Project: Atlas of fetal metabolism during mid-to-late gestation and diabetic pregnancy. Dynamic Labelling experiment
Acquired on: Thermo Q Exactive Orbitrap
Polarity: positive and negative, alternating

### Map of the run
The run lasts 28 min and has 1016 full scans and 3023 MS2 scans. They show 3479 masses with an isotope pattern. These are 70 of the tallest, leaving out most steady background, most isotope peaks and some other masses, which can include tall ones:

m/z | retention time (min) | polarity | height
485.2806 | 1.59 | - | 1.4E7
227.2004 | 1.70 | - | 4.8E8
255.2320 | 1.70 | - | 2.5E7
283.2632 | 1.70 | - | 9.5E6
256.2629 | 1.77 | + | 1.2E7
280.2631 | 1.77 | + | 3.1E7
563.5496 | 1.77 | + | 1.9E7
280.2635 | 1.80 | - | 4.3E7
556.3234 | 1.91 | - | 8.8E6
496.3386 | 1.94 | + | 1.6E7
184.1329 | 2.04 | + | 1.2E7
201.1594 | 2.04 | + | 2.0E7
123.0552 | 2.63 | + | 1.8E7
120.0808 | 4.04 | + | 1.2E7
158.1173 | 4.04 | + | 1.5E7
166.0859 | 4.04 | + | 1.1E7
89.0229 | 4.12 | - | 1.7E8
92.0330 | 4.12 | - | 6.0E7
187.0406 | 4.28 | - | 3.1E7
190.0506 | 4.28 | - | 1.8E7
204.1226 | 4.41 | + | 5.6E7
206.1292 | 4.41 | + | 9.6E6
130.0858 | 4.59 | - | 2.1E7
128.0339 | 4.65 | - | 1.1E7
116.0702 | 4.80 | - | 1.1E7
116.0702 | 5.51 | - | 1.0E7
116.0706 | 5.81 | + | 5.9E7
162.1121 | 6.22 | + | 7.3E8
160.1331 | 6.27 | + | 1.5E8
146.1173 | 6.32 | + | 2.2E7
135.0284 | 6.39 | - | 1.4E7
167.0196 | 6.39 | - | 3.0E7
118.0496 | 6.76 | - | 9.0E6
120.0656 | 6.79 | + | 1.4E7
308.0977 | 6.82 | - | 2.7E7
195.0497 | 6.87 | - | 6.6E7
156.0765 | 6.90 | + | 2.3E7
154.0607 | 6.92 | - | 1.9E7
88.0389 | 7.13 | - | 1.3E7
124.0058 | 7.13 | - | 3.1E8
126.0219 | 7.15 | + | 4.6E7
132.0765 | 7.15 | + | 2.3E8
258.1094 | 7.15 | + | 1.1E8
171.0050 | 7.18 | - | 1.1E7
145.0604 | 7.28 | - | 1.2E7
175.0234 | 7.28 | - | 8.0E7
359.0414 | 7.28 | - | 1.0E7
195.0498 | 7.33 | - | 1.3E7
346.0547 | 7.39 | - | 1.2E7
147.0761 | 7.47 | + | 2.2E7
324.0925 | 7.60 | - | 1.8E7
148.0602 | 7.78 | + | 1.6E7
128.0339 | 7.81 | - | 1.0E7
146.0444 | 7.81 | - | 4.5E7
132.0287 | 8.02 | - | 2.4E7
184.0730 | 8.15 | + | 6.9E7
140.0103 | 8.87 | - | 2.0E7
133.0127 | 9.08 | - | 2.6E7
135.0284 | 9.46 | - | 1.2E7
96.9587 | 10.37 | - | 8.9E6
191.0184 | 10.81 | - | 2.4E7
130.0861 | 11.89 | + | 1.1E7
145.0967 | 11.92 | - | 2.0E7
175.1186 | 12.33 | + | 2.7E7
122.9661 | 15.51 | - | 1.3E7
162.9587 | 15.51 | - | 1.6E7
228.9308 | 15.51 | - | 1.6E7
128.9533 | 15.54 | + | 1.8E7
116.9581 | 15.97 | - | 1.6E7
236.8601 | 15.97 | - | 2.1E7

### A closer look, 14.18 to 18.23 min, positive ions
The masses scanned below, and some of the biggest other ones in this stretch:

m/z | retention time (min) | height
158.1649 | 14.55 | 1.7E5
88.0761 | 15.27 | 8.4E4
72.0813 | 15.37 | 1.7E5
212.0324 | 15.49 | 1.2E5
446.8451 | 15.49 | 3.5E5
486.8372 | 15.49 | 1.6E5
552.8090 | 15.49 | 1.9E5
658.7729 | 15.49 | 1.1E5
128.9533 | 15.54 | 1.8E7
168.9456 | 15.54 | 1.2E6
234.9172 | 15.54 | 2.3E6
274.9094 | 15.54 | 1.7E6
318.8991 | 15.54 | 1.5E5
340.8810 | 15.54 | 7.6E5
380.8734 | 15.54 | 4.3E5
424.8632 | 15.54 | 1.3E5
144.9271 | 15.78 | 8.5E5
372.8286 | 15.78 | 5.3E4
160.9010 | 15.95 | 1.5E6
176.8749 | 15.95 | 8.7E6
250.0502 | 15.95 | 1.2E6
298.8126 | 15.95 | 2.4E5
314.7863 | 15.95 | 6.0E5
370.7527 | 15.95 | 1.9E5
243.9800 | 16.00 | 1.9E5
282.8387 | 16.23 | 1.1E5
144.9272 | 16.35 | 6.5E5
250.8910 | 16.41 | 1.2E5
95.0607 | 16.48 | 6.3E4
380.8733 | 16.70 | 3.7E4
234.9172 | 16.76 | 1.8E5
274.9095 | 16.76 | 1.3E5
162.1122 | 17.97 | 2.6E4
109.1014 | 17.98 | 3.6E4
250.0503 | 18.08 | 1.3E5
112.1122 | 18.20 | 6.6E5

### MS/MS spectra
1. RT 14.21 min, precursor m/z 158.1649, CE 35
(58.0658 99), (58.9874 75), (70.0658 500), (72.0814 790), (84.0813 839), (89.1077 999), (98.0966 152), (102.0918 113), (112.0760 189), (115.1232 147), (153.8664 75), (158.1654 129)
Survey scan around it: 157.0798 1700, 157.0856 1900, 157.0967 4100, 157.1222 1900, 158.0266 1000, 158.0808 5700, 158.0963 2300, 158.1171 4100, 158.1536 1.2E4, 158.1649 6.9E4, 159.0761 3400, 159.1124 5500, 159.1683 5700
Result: Ion C8H20N3+, likely [M+H]+ of C8H19N3; structure open. Class: Organonitrogen compounds.
Assigned peaks:
  158.1654: C8H20N3+ precursor
  115.1232: C6H15N2+ (loss of C2H5N)
  98.0966: C6H12N+ (loss of C2H8N2)
  89.1077: C4H13N2+ (loss of C4H7N)
  84.0813: C5H10N+ (loss of C3H10N2)
  72.0814: C4H10N+ (loss of C4H10N2)
  70.0658: C4H8N+ (loss of C4H12N2)
  58.0658: C3H8N+
Candidates for C8H19N3 [M+H]+, with the chance of each:
  NCC=CCNCCCCN (in silico), p=0.15
  CNCCCNCC=CCN (in silico), p=0.03
  none of these, p=0.82

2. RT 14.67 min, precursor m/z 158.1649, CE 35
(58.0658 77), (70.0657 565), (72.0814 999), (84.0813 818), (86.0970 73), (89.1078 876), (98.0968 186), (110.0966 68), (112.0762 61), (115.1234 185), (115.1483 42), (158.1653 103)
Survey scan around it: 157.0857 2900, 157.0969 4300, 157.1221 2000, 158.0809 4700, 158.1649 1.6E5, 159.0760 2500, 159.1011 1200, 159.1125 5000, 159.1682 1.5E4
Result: Ion C8H20N3+, likely [M+H]+ of C8H19N3; structure open. Class: Organonitrogen compounds.
Assigned peaks:
  158.1653: C8H20N3+ precursor
  115.1234: C6H15N2+ (loss of C2H5N)
  98.0968: C6H12N+ (loss of C2H8N2)
  89.1078: C4H13N2+ (loss of C4H7N)
  86.0970: C5H12N+ (loss of C3H8N2)
  84.0813: C5H10N+ (loss of C3H10N2)
  72.0814: C4H10N+ (loss of C4H10N2)
  70.0657: C4H8N+ (loss of C4H12N2)
  58.0658: C3H8N+
Candidates for C8H19N3 [M+H]+, with the chance of each:
  NCC=CCNCCCCN (in silico), p=0.15
  CNCCCNCC=CCN (in silico), p=0.03
  none of these, p=0.82

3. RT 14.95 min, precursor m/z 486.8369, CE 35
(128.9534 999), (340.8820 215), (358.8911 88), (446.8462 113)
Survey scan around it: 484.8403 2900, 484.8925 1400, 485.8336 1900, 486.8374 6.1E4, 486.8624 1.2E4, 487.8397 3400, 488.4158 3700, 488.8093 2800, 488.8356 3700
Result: Likely inorganic or metal-containing ion.

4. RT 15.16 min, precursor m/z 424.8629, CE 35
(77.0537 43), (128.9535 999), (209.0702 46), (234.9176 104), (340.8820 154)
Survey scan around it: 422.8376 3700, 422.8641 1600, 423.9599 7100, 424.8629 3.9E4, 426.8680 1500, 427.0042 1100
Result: Likely inorganic or metal-containing ion.

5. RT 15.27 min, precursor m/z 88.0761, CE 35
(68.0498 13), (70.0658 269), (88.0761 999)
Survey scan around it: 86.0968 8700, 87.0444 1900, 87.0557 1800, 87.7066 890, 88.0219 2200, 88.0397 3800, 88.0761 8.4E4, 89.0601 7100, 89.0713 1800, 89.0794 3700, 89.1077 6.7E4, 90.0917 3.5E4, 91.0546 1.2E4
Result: Ion C4H10NO+, likely [M+H]+ of C4H9NO; structure open.
Assigned peaks:
  88.0761: C4H10NO+ precursor
  70.0658: C4H8N+ (loss of H2O)
Candidates, with the chance of each:
  2-(1-Aziridinyl)ethanol, OCCN1CC1 as [M+H]+, p=0.09
  Morpholine, C1COCCN1 as [M+H]+, p=0.06
  Diethanolamine, OCCNCCO as [M+H-H2O]+, p=0.05
  pyrrolidin-3-ol, OC1CCNC1 as [M+H]+, p=0.04
  none of these, p=0.76

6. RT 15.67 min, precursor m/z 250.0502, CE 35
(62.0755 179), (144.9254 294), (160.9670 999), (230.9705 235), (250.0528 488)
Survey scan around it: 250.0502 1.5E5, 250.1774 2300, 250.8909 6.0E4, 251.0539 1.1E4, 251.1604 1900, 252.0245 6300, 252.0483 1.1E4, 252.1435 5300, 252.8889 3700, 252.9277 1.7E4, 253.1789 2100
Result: Ion formula C7H17KNO4S+; adduct and structure open. This ion alone may not settle the call.
Assigned peaks:
  250.0528: C7H17KNO4S+ precursor
  160.9670: C3H6KO3S+ (loss of C4H11NO)

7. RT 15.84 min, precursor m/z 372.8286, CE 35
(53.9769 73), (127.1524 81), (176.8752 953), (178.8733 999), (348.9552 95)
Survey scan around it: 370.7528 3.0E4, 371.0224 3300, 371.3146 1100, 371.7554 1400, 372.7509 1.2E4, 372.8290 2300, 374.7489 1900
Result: Likely inorganic or metal-containing ion. The spectrum may be mixed.

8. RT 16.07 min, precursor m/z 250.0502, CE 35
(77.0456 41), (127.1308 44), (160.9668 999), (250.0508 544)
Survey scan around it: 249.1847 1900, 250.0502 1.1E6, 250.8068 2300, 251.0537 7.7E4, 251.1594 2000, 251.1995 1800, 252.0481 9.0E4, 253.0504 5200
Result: Ion formula C7H17KNO4S+; adduct and structure open. This ion alone may not settle the call.
Assigned peaks:
  250.0508: C7H17KNO4S+ precursor
  160.9668: C3H6KO3S+ (loss of C4H11NO)

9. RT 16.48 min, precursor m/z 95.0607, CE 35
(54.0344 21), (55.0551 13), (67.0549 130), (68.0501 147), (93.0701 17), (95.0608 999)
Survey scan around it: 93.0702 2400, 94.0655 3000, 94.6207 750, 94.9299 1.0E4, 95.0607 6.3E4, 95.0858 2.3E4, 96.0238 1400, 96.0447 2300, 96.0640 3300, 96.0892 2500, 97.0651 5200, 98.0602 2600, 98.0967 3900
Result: Ion C5H7N2+, likely [M+H]+ of C5H6N2; structure open.
Assigned peaks:
  95.0608: C5H7N2+ precursor
  68.0501: C4H6N+ (loss of HCN)
  55.0551: C4H7+ (loss of CN2)
  54.0344: C3H4N+ (loss of C2H3N)
Candidates for C5H6N2 [M+H]+, with the chance of each:
  2-methylpyrazine, Cc1cnccn1, p=0.37
  none of these, p=0.63

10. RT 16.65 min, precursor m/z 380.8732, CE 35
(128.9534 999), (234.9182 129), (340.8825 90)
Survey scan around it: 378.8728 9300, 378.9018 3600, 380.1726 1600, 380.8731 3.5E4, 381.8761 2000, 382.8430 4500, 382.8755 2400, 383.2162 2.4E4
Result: Likely inorganic or metal-containing ion.

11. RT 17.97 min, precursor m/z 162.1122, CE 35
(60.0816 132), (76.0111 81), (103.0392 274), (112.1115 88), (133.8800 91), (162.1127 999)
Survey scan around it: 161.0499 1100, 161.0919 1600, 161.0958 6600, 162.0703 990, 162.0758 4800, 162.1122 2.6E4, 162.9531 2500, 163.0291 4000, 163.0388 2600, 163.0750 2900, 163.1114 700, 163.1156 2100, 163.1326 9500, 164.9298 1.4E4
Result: Ion formula C7H16NO3+; adduct and structure open.
Assigned peaks:
  162.1127: C7H16NO3+ precursor
  103.0392: C4H7O3+ (loss of C3H9N)
  60.0816: C3H10N+

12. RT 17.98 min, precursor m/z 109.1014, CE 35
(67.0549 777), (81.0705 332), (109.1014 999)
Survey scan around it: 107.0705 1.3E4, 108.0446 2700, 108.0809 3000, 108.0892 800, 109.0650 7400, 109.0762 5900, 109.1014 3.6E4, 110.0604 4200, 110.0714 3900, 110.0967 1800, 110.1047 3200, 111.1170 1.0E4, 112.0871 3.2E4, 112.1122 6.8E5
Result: Ion formula C8H13+; adduct and structure open.
Assigned peaks:
  109.1014: C8H13+ precursor
  81.0705: C6H9+ (loss of C2H4)
  67.0549: C5H7+ (loss of C3H6)

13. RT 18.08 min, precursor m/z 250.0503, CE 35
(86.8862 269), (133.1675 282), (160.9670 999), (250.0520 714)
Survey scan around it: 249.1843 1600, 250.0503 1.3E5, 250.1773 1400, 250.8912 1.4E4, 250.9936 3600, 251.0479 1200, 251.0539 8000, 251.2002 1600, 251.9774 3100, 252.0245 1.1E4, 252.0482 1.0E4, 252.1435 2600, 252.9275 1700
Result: Ion formula C7H17KNO4S+; adduct and structure open. This ion alone may not settle the call.
Assigned peaks:
  250.0520: C7H17KNO4S+ precursor
  160.9670: C3H6KO3S+ (loss of C4H11NO)

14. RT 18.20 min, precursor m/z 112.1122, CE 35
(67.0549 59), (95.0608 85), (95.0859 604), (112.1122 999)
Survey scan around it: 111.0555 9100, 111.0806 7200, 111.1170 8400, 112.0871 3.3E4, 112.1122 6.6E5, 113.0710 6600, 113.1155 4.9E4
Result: Ion formula C7H14N+; adduct and structure open.
Assigned peaks:
  112.1122: C7H14N+ precursor
  95.0859: C7H11+ (loss of NH3)
  67.0549: C5H7+ (loss of C2H7N)

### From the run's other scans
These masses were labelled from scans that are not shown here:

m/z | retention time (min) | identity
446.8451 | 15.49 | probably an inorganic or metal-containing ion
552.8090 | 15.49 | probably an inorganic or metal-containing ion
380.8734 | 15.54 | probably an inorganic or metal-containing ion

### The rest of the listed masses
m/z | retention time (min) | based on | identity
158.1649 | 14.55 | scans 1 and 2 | probably C8H19N3 [M+H]+
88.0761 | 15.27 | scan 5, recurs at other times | probably C4H9NO [M+H]+ (perhaps background, or a peak's tail)
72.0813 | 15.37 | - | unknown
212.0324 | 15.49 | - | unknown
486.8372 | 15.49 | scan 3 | probably an inorganic or metal-containing ion
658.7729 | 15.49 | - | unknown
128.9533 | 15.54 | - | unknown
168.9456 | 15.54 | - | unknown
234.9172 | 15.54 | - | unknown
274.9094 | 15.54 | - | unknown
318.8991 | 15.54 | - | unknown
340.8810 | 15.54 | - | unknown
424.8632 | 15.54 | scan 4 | probably an inorganic or metal-containing ion
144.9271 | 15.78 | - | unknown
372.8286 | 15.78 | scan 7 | probably an inorganic or metal-containing ion
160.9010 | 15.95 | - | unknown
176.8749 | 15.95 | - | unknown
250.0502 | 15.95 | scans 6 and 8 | probably C7H17KNO4S+
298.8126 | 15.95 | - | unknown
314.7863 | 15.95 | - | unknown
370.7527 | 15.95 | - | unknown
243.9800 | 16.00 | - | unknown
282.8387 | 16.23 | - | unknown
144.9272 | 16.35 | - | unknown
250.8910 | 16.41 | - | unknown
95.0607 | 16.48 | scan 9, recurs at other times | probably C5H6N2 [M+H]+ (perhaps background, or a peak's tail)
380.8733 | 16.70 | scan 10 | probably an inorganic or metal-containing ion
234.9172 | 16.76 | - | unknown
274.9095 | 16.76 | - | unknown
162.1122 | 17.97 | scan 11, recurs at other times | C7H16NO3+ (perhaps background, or a peak's tail)
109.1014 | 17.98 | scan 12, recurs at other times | C8H13+ (perhaps background, or a peak's tail)
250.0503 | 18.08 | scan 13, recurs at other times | probably C7H17KNO4S+ (perhaps background, or a peak's tail)
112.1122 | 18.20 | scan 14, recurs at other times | C7H14N+ (perhaps background, or a peak's tail)